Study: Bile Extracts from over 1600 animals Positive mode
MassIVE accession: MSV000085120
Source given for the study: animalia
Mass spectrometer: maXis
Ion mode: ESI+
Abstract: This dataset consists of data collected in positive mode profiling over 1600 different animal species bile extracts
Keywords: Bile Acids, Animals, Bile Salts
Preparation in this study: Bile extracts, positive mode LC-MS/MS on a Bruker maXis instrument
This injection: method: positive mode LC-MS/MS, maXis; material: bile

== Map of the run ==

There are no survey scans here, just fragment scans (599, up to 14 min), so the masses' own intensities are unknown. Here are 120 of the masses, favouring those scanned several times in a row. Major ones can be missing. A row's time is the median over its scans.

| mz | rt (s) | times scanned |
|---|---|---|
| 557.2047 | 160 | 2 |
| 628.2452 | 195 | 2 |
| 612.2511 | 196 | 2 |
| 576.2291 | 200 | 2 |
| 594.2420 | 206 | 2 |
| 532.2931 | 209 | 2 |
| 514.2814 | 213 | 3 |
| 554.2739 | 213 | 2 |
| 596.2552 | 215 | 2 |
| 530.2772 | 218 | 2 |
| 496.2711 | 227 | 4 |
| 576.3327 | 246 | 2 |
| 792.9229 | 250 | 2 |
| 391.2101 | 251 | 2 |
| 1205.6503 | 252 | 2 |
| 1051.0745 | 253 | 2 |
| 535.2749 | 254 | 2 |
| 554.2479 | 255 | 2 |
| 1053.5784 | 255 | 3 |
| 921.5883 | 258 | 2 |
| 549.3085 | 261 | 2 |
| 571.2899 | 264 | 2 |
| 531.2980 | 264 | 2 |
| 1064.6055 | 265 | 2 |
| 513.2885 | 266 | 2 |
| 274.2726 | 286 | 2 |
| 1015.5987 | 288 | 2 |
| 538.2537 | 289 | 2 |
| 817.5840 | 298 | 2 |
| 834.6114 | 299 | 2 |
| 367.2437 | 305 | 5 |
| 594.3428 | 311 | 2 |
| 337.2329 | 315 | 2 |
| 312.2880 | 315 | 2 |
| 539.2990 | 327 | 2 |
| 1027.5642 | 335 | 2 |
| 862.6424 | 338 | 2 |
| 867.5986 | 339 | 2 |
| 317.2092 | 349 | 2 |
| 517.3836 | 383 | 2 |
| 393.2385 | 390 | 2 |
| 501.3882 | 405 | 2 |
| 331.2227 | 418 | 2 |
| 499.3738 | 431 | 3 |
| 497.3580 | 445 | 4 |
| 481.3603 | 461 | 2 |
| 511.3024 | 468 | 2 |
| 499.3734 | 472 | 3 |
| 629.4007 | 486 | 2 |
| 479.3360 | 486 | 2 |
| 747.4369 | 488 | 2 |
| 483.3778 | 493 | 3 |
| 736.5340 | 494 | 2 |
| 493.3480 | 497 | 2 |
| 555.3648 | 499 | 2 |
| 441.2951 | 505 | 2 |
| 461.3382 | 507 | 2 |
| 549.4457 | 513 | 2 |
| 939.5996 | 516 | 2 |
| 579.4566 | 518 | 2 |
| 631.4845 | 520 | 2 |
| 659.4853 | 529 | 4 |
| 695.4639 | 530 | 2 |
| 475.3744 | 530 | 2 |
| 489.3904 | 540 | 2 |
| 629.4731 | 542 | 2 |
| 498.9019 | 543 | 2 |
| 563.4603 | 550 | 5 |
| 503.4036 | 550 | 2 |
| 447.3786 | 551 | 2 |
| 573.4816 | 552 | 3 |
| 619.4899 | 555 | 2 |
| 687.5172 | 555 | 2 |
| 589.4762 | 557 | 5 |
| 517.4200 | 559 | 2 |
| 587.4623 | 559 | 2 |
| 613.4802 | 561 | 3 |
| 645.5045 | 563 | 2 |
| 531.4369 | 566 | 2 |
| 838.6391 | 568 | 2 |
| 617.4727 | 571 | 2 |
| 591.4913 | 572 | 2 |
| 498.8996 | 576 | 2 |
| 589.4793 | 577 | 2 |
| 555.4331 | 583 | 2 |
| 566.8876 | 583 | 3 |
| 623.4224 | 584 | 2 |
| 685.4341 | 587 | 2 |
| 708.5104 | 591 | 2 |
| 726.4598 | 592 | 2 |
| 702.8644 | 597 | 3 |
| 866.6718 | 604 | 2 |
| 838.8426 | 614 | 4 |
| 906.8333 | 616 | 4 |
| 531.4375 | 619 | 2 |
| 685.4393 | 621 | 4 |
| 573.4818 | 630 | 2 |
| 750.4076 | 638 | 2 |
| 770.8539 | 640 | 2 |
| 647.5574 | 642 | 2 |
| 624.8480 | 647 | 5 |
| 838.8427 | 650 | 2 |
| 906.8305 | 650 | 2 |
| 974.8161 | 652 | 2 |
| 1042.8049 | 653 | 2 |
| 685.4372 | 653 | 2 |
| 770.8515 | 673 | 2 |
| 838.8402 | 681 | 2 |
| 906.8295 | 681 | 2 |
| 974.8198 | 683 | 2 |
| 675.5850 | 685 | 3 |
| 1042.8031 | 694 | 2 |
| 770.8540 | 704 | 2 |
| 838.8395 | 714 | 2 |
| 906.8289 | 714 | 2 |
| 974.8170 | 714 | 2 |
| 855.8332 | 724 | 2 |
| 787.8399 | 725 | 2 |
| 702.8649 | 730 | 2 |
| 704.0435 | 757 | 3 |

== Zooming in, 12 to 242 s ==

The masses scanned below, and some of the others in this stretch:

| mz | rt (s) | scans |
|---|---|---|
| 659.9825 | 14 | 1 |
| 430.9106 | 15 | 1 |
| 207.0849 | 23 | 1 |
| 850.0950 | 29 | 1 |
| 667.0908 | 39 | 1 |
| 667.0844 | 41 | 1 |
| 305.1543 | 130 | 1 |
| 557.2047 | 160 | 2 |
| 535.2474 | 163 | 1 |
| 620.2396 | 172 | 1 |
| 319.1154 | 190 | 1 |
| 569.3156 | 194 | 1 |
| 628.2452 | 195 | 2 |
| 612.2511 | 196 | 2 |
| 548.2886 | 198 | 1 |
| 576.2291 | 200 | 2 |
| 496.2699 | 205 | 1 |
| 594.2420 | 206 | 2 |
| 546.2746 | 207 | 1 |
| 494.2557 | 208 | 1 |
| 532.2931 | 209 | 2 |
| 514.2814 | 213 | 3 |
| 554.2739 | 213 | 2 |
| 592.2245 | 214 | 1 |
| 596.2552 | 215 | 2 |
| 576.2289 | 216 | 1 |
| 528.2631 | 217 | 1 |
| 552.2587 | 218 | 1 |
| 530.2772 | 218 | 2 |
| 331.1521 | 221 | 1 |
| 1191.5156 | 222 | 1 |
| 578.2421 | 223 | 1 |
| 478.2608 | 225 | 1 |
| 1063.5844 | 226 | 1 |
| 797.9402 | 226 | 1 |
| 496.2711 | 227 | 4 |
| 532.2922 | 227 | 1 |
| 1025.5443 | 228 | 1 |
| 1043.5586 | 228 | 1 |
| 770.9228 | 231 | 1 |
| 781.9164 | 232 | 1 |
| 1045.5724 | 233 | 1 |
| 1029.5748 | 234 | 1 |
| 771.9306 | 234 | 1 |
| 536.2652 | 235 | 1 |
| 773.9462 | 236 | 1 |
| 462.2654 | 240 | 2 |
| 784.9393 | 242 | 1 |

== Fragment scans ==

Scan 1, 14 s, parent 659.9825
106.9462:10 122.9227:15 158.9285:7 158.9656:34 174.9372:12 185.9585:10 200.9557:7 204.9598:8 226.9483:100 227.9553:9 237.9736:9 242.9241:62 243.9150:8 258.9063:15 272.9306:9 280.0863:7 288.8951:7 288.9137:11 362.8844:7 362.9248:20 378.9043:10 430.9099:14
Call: Likely inorganic or metal-containing ion. This scan alone may not settle the call.

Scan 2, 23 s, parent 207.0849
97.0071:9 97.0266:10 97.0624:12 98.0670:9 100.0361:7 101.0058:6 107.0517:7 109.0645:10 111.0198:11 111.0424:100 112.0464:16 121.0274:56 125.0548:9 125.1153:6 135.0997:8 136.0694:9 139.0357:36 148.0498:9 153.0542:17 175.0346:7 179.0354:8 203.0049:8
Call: Tentative composition C8H15O6+.
Peaks: 97.0266 = C5H5O2+; 109.0645 = C7H9O+; 111.0424 = C6H7O2+; 121.0274 = C7H5O2+; 135.0997 = C6H15O3+ (loss of C2O3); 153.0542 = C8H9O3+ (loss of 3 H2O)

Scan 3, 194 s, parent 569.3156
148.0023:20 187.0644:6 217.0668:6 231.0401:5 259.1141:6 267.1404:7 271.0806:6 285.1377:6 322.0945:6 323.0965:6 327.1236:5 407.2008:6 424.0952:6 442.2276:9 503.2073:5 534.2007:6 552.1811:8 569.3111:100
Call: Tentative composition C24H50NaO13+. This ion alone may not settle the call.

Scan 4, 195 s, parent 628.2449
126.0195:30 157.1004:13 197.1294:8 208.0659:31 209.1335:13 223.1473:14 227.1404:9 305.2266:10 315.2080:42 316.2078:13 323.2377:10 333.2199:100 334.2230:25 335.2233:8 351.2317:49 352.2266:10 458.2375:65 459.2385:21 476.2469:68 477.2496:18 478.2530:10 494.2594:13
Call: Formula candidates: C25H42NO17+ 0.48.

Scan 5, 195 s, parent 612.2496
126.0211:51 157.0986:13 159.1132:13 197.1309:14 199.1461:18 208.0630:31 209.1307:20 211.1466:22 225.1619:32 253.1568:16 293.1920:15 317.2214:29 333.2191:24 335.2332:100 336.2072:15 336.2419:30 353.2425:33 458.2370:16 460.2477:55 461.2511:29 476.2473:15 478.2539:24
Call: Tentative composition C26H46NO11S2+. This ion alone may not settle the call.
Peaks: 126.0211 = C2H8NO3S+; 197.1309 = C15H17+; 199.1461 = C15H19+; 208.0630 = C7H14NO4S+; 209.1307 = C16H17+; 211.1466 = C16H19+; 225.1619 = C17H21+; 253.1568 = C18H21O+; 333.2191 = C24H29O+; 335.2332 = C24H31O+; 336.2419 = C17H38NOS2+; 461.2511 = C23H41O7S+ (loss of C3H5NO4S)

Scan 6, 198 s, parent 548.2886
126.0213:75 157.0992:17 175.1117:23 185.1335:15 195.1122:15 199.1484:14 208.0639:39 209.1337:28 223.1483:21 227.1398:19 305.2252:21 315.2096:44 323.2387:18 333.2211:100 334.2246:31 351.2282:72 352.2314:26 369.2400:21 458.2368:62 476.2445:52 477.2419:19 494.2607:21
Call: Tentative composition C26H46NO9S+. This ion alone may not settle the call.
Peaks: 126.0213 = C2H8NO3S+; 157.0992 = C12H13+; 175.1117 = C12H15O+; 199.1484 = C15H19+; 208.0639 = C7H14NO4S+; 223.1483 = C17H19+; 305.2252 = C23H29+; 351.2282 = C24H31O2+; 369.2400 = C24H33O3+; 476.2445 = C26H38NO5S+; 494.2607 = C26H40NO6S+ (loss of 3 H2O)

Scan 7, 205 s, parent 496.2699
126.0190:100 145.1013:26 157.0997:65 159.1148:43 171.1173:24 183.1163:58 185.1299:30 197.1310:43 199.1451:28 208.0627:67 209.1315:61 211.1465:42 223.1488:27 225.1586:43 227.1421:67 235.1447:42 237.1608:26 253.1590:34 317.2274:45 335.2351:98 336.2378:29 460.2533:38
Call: Ion formula C26H42NO6S+; adduct and structure open. Class: Steroids and steroid derivatives. This scan alone may not settle the call.
Peaks: 126.0190 = C5H4NO3+; 145.1013 = C11H13+; 157.0997 = C12H13+; 159.1148 = C12H15+; 171.1173 = C13H15+; 183.1163 = C14H15+; 197.1310 = C15H17+; 208.0627 = C7H14NO4S+; 209.1315 = C16H17+; 211.1465 = C16H19+; 227.1421 = C16H19O+; 237.1608 = C18H21+; 335.2351 = C24H31O+; 460.2533 = C26H38NO4S+ (loss of 2 H2O)

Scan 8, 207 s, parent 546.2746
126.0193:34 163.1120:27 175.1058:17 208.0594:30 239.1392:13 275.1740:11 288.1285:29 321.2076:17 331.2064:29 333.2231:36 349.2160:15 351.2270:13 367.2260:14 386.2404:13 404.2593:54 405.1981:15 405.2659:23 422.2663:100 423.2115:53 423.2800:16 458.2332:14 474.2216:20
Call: C26H44NO9S+; most likely C26H43NO9S as [M+H]+. No structure assigned. This scan alone may not settle the call.
Peaks: 126.0193 = C5H4NO3+; 163.1120 = C11H15O+; 208.0594 = C10H10NO4+; 386.2404 = C16H36NO9+ (loss of C10H8S)

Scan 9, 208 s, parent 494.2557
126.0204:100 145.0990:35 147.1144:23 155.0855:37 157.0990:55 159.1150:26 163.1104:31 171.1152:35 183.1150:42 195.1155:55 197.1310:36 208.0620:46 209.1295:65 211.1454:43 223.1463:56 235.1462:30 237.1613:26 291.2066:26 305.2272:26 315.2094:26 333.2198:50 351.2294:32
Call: Tentative composition C26H40NO6S+. Class: Steroids and steroid derivatives. This scan alone may not settle the call.
Peaks: 126.0204 = C2H8NO3S+; 155.0855 = C12H11+; 159.1150 = C12H15+; 163.1104 = C11H15O+; 171.1152 = C13H15+; 183.1150 = C14H15+; 195.1155 = C15H15+; 197.1310 = C15H17+; 211.1454 = C16H19+; 223.1463 = C17H19+; 235.1462 = C18H19+; 237.1613 = C18H21+; 315.2094 = C24H27+; 333.2198 = C24H29O+; 351.2294 = C24H31O2+

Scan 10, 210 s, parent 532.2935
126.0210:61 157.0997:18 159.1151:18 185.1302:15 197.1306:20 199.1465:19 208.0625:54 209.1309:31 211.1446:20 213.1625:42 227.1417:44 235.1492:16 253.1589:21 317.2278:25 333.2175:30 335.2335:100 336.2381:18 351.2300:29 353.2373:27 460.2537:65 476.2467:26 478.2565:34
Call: Ion formula C26H46NO8S+; adduct and structure open. Class: Steroids and steroid derivatives.
Peaks: 126.0210 = C2H8NO3S+; 157.0997 = C12H13+; 159.1151 = C12H15+; 185.1302 = C14H17+; 197.1306 = C15H17+; 199.1465 = C15H19+; 209.1309 = C16H17+; 213.1625 = C16H21+; 227.1417 = C16H19O+; 333.2175 = C24H29O+; 335.2335 = C24H31O+; 351.2300 = C24H31O2+; 353.2373 = C17H37O5S+ (loss of C9H9NO3); 460.2537 = C26H38NO4S+; 478.2565 = C26H40NO5S+ (loss of 3 H2O)

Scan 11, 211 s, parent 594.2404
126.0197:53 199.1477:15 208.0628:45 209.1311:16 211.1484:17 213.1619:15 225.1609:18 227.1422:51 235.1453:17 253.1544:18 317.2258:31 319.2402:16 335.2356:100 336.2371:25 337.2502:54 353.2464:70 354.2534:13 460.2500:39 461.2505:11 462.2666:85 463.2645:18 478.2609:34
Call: Tentative composition C26H44NO10S2+.
Peaks: 126.0197 = C5H4NO3+; 199.1477 = C15H19+; 208.0628 = C7H14NO4S+; 209.1311 = C16H17+; 211.1484 = C16H19+; 213.1619 = C16H21+; 225.1609 = C17H21+; 227.1422 = C16H19O+; 235.1453 = C18H19+; 319.2402 = C24H31+; 335.2356 = C24H31O+; 337.2502 = C24H33O+

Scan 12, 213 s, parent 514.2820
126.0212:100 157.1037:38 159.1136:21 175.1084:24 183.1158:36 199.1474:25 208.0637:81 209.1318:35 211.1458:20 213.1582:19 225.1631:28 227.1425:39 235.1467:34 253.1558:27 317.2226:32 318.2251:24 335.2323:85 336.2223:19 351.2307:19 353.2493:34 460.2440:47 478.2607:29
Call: Ion formula C26H44NO7S+; adduct and structure open. Class: Steroids and steroid derivatives.
Peaks: 126.0212 = C2H8NO3S+; 157.1037 = C9H17S+; 183.1158 = C14H15+; 199.1474 = C15H19+; 208.0637 = C7H14NO4S+; 209.1318 = C16H17+; 211.1458 = C16H19+; 225.1631 = C17H21+; 227.1425 = C16H19O+; 235.1467 = C18H19+; 253.1558 = C18H21O+; 317.2226 = C24H29+; 336.2223 = C16H34NO4S+ (loss of C10H10O3); 478.2607 = C26H40NO5S+ (loss of 2 H2O)

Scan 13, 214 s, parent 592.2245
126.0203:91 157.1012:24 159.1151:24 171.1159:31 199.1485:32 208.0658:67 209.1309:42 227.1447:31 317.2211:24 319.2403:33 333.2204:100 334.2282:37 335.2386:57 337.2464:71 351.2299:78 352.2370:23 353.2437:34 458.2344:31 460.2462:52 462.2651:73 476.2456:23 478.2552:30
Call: Formula candidates: C28H38N3O9S+ 0.19.

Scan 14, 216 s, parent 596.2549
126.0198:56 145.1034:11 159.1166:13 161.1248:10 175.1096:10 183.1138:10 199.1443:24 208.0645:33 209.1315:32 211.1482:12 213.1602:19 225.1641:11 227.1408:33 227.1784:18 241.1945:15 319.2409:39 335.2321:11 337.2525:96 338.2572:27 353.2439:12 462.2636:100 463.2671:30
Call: Tentatively 3-Sulfocholyltaurine, CC(CCC(=O)NCCS(=O)(=O)O)C1CCC2C3C(O)CC4CC(OS(=O)(=O)O)CCC4(C)C3CC(O)C12C or a related isomer (C26H45NO10S2, [M+H]+). Class: Steroids and steroid derivatives.
Peaks: 126.0198 = C5H4NO3+; 145.1034 = C8H17S+; 159.1166 = C12H15+; 175.1096 = C12H15O+; 208.0645 = C7H14NO4S+; 209.1315 = C16H17+; 211.1482 = C16H19+; 225.1641 = C17H21+; 227.1408 = C16H19O+; 227.1784 = C17H23+; 241.1945 = C18H25+; 319.2409 = C24H31+; 353.2439 = C24H33O2+
Possible structures for C26H45NO10S2 [M+H]+ (probability): 3-Sulfocholyltaurine, CC(CCC(=O)NCCS(=O)(=O)O)C1CCC2C3C(O)CC4CC(OS(=O)(=O)O)CCC4(C)C3CC(O)C12C 40%; CC(CCC(=O)NCCS(=O)(=O)O)C1CCC2C3C(OS(=O)(=O)O)CC4CC(O)CCC4(C)C3CC(O)C12C 13%; CC(CCC(=O)NCCS(=O)(=O)O)C1CCC2C3C(OS(=O)(=O)O)C(O)C4CC(O)CCC4(C)C3CCC12C 6%; something else 41%

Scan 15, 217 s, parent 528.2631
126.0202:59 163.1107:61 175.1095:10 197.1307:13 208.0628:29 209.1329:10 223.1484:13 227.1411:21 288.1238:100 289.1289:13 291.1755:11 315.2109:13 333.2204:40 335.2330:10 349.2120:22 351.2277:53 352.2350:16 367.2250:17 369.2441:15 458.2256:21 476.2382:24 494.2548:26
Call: Tentative composition C26H42NO8S+. This scan alone may not settle the call.
Peaks: 163.1107 = C11H15O+; 175.1095 = C12H15O+; 197.1307 = C15H17+; 208.0628 = C7H14NO4S+; 209.1329 = C16H17+; 223.1484 = C17H19+; 227.1411 = C16H19O+; 291.1755 = C18H27OS+; 335.2330 = C24H31O+; 349.2120 = C24H29O2+; 351.2277 = C24H31O2+; 352.2350 = C16H34NO7+ (loss of C10H8OS); 367.2250 = C24H31O3+

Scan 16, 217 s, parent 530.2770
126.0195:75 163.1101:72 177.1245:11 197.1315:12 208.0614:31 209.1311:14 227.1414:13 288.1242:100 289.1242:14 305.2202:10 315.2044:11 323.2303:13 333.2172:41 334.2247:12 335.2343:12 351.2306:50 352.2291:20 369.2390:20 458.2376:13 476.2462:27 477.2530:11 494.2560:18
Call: C26H44NO8S+; most likely C26H43NO8S as [M+H]+. No structure assigned.
Peaks: 126.0195 = C5H4NO3+; 163.1101 = C11H15O+; 197.1315 = C15H17+; 209.1311 = C16H17+; 227.1414 = C16H19O+; 333.2172 = C24H29O+; 334.2247 = C16H32NO6+ (loss of C10H12O2S); 335.2343 = C24H31O+; 369.2390 = C24H33O3+; 458.2376 = C26H36NO4S+; 476.2462 = C26H38NO5S+ (loss of 3 H2O); 477.2530 = C23H41O8S+ (loss of C3H3N); 494.2560 = C26H40NO6S+ (loss of 2 H2O)
Possible structures for C26H43NO8S [M+H]+ (probability): CC(C=CC(=O)NCCS(=O)(=O)O)C1CCC2C3C(O)C(O)C4CC(O)CCC4(C)C3CC(O)C12C 15%; something else 85%

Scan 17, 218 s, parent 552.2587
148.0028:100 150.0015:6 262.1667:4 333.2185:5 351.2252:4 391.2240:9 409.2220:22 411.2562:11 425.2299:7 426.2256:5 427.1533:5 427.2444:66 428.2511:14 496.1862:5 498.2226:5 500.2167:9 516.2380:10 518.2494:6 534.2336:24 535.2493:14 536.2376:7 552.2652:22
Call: Elutes with scan 16, and the two masses fit one molecule, C26H43NO8S, as [M+H]+ there and [M+Na]+ here. So this ion is probably C26H43NNaO8S+.
Peaks: 262.1667 = C12H24NO5+; 552.2652 = C26H43NNaO8S+ precursor
Possible structures for C26H43NO8S [M+Na]+ (probability): CC(CCC(=O)NCCS(=O)(=O)O)C1CCC2C3C(O)C(O)C4CC(=O)CCC4(C)C3CC(O)C12C 14%; something else 86%

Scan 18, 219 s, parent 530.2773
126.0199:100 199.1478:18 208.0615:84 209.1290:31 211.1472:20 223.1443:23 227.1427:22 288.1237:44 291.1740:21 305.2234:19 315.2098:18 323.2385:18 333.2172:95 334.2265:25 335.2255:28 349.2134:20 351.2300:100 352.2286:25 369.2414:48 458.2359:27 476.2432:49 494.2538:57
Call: C26H44NO8S+; most likely C26H43NO8S as [M+H]+. No structure assigned.
Peaks: 199.1478 = C15H19+; 211.1472 = C16H19+; 227.1427 = C16H19O+; 305.2234 = C23H29+; 333.2172 = C24H29O+; 335.2255 = C17H35O4S+ (loss of C9H9NO4); 349.2134 = C24H29O2+; 351.2300 = C24H31O2+; 458.2359 = C26H36NO4S+; 476.2432 = C26H38NO5S+ (loss of 3 H2O); 494.2538 = C26H40NO6S+ (loss of 2 H2O)
Possible structures for C26H43NO8S [M+H]+ (probability): CC(C=CC(=O)NCCS(=O)(=O)O)C1CCC2C3C(O)C(O)C4CC(O)CCC4(C)C3CC(O)C12C 10%; something else 90%

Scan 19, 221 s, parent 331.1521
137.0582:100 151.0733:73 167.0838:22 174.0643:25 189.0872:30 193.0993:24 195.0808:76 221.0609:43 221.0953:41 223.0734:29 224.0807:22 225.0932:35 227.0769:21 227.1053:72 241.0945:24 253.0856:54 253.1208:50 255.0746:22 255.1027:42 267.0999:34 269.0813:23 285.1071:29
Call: C19H23O5+; most likely C19H22O5 as [M+H]+. No structure assigned.
Peaks: 137.0582 = C8H9O2+ (loss of C11H14O3); 151.0733 = C9H11O2+ (loss of C10H12O3); 167.0838 = C13H11+ (loss of C6H12O5); 193.0993 = C15H13+ (loss of C4H10O5); 195.0808 = C14H11O+ (loss of C5H12O4); 221.0953 = C16H13O+; 225.0932 = C15H13O2+ (loss of C4H10O3); 227.1053 = C15H15O2+ (loss of C4H8O3); 253.0856 = C16H13O3+; 253.1208 = C17H17O2+ (loss of C2H6O3); 255.1027 = C16H15O3+ (loss of C3H8O2); 267.0999 = C17H15O3+; 269.0813 = C16H13O4+

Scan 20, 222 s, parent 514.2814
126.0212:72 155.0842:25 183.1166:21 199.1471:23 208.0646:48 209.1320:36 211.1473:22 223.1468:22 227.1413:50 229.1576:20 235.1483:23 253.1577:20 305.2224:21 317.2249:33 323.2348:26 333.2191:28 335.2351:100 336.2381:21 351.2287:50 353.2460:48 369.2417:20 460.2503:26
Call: C26H43NO7S, [M+H]+: CC(CCC(=O)NCCS(=O)(=O)O)C1CCC2C3C(O)CC4CC(=O)CCC4(C)C3CC(O)C12C or an isomer (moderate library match).
Peaks: 126.0212 = C2H8NO3S+; 183.1166 = C14H15+; 199.1471 = C15H19+; 208.0646 = C7H14NO4S+; 209.1320 = C16H17+; 211.1473 = C16H19+; 223.1468 = C17H19+; 227.1413 = C16H19O+; 229.1576 = C16H21O+; 253.1577 = C18H21O+; 317.2249 = C24H29+; 335.2351 = C24H31O+; 353.2460 = C24H33O2+; 460.2503 = C26H38NO4S+ (loss of 3 H2O)

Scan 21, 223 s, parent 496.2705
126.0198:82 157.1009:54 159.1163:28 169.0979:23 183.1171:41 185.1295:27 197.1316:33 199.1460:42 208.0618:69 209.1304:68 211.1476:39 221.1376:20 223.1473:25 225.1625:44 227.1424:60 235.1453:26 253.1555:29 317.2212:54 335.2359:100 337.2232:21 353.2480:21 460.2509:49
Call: Ion formula C26H42NO6S+; adduct and structure open.
Peaks: 126.0198 = C5H4NO3+; 157.1009 = C12H13+; 159.1163 = C12H15+; 183.1171 = C14H15+; 197.1316 = C15H17+; 199.1460 = C15H19+; 209.1304 = C16H17+; 211.1476 = C16H19+; 223.1473 = C17H19+; 225.1625 = C17H21+; 227.1424 = C16H19O+; 235.1453 = C18H19+; 253.1555 = C18H21O+; 460.2509 = C26H38NO4S+ (loss of 2 H2O)

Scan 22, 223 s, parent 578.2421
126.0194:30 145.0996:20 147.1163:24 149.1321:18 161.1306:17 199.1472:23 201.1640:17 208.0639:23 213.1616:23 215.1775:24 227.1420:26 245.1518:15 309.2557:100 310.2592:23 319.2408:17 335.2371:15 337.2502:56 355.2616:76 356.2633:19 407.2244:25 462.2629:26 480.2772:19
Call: C26H44NO9S2+; most likely C26H43NO9S2 as [M+H]+. No structure assigned. This scan alone may not settle the call.
Peaks: 126.0194 = C5H4NO3+; 145.0996 = C11H13+; 147.1163 = C11H15+; 149.1321 = C11H17+; 161.1306 = C12H17+; 199.1472 = C15H19+; 201.1640 = C15H21+; 208.0639 = C7H14NO4S+; 213.1616 = C16H21+; 215.1775 = C16H23+; 227.1420 = C16H19O+; 245.1518 = C16H21O2+; 309.2557 = C23H33+; 319.2408 = C24H31+; 337.2502 = C24H33O+; 355.2616 = C24H35O2+; 480.2772 = C26H42NO5S+ (loss of H2O4S)
Possible structures for C26H43NO9S2 [M+H]+ (probability): CC(CCC(=O)NCCS(=O)(=O)O)C1CCC2C3CCC4CC(OS(=O)(=O)O)CCC4(C)C3CC(=O)C12C (in silico) 14%; something else 86%

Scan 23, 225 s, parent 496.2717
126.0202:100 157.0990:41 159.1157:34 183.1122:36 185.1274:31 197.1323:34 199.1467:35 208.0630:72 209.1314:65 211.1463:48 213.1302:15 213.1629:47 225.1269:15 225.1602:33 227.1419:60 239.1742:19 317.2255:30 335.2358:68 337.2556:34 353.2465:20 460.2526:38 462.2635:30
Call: Ion formula C26H42NO6S+; adduct and structure open.
Peaks: 159.1157 = C12H15+; 197.1323 = C15H17+; 199.1467 = C15H19+; 208.0630 = C7H14NO4S+; 209.1314 = C16H17+; 211.1463 = C16H19+; 213.1302 = C12H21OS+; 213.1629 = C16H21+; 225.1269 = C16H17O+; 227.1419 = C16H19O+; 460.2526 = C26H38NO4S+ (loss of 2 H2O)

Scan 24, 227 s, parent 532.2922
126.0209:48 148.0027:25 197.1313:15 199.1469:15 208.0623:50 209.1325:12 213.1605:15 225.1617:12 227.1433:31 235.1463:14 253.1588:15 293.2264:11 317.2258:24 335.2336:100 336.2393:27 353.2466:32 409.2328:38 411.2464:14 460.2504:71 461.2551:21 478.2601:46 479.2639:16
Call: C26H46NO8S+; most likely C26H45NO8S as [M+H]+. No structure assigned.
Peaks: 126.0209 = C2H8NO3S+; 197.1313 = C15H17+; 199.1469 = C15H19+; 209.1325 = C16H17+; 225.1617 = C17H21+; 235.1463 = C18H19+; 293.2264 = C19H33S+; 335.2336 = C24H31O+; 460.2504 = C26H38NO4S+; 478.2601 = C26H40NO5S+ (loss of 3 H2O)
Possible structures for C26H45NO8S [M+H]+ (probability): CC(CCC(=O)NCCS(=O)(=O)O)C1CCC2(O)C3C(O)CC4CC(O)CC(O)C4(C)C3CCC12C 4%; CC(CCC(=O)NCCS(=O)(=O)O)C1CCC2C3C(O)C(O)C4CC(O)CCC4(C)C3CC(O)C12C (in silico) 3%; CC(CCC(=O)NCCS(=O)(=O)O)C1CCC2C3C(O)CC4CC(O)CC(O)C4(C)C3CC(O)C12C (in silico) 3%; something else 90%

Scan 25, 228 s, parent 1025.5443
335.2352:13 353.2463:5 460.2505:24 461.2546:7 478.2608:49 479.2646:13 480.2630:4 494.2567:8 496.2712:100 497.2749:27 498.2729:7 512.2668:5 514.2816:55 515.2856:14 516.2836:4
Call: Tentative composition C50H86N2NaO14S2+. This ion alone may not settle the call.

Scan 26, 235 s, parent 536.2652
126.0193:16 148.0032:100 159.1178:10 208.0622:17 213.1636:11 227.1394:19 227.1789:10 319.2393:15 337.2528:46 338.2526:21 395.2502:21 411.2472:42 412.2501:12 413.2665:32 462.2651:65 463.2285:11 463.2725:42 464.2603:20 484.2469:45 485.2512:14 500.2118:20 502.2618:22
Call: Tentatively CC(CCC(=O)NCCS(=O)(=O)O)C1CCC2C3C(O)CC4CC(O)CCC4(C)C3CC(=O)C12C or a related isomer (C26H43NO7S, [M+Na]+).
Peaks: 126.0193 = C5H4NO3+; 159.1178 = C12H15+; 227.1394 = C14H20NaO+; 411.2472 = C24H36NaO4+ (loss of C2H7NO3S); 462.2651 = C24H41NNaO4S+ (loss of C2H2O3)

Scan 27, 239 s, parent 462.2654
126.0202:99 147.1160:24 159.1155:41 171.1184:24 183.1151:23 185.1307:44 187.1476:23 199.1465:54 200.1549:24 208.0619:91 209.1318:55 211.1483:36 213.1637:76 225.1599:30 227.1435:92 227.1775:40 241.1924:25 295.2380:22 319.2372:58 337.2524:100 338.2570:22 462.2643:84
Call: Tentative composition C26H40NO4S+.
Peaks: 147.1160 = C11H15+; 159.1155 = C12H15+; 183.1151 = C14H15+; 185.1307 = C14H17+; 187.1476 = C14H19+; 199.1465 = C15H19+; 209.1318 = C16H17+; 211.1483 = C16H19+; 213.1637 = C16H21+; 227.1775 = C17H23+; 241.1924 = C18H25+; 462.2643 = C26H40NO4S+ precursor

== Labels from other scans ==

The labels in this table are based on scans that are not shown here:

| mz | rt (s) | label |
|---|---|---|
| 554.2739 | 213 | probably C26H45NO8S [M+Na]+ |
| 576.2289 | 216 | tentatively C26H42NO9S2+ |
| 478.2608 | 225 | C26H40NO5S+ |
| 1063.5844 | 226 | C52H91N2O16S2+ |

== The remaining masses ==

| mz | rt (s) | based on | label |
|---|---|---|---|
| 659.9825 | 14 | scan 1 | probably an inorganic or metal-containing ion |
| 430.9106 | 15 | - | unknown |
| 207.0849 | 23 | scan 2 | tentatively C8H15O6+ |
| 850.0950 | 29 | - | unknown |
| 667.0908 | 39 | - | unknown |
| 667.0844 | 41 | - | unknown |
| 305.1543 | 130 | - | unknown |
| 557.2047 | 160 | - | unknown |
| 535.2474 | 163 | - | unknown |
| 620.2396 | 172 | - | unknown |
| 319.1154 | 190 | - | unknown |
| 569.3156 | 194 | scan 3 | tentatively C24H50NaO13+ |
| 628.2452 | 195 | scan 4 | unknown |
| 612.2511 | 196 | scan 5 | tentatively C26H46NO11S2+ |
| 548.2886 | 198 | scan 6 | tentatively C26H46NO9S+ |
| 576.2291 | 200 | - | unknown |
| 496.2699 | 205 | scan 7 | probably C26H42NO6S+ |
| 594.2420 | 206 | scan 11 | tentatively C26H44NO10S2+ |
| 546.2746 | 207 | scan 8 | probably C26H43NO9S [M+H]+ |
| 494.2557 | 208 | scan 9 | tentatively C26H40NO6S+ |
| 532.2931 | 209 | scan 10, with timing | probably [M+H]+ of the molecule that gives 554.2739 (C26H45NO8S) |
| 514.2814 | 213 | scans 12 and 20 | tentatively CC(CCC(=O)NCCS(=O)(=O)O)C1CCC2C3C(O)CC4CC(=O)CCC4(C)C3CC(O)C12C or an isomer, C26H43NO7S [M+H]+ |
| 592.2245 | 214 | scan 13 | unknown |
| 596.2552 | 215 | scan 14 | tentatively 3-Sulfocholyltaurine or an isomer, C26H45NO10S2 [M+H]+ |
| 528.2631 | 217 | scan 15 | tentatively C26H42NO8S+ |
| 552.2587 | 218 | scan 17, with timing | probably [M+Na]+ of the molecule that gives 530.2772 (C26H43NO8S) |
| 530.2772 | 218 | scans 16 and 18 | probably C26H43NO8S [M+H]+ |
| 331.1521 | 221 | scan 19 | probably C19H22O5 [M+H]+ |
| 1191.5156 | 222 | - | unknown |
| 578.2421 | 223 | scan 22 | probably C26H43NO9S2 [M+H]+ |
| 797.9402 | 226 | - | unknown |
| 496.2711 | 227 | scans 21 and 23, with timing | probably [M+H-2H2O]+ of the molecule that gives 532.2922 (C26H45NO8S) |
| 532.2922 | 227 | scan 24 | probably C26H45NO8S [M+H]+ |
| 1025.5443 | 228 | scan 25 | tentatively C50H86N2NaO14S2+ |
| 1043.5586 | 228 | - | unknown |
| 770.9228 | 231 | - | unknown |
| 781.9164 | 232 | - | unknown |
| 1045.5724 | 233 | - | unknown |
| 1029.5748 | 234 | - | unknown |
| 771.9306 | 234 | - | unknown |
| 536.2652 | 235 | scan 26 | tentatively CC(CCC(=O)NCCS(=O)(=O)O)C1CCC2C3C(O)CC4CC(O)CCC4(C)C3CC(=O)C12C or an isomer, C26H43NO7S [M+Na]+ |
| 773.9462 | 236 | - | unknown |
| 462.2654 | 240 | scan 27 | tentatively C26H40NO4S+ |
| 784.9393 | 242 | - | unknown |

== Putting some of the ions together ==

- At 213 s, 2 masses probably come from one molecule, C26H45NO8S: 554.2739 [M+Na]+ and 532.2931 [M+H]+.
- At 218 s, 2 masses probably come from one molecule, C26H43NO8S: 530.2772 [M+H]+ and 552.2587 [M+Na]+.
- At 227 s, 2 masses probably come from one molecule, C26H45NO8S: 532.2922 [M+H]+ and 496.2711 [M+H-2H2O]+.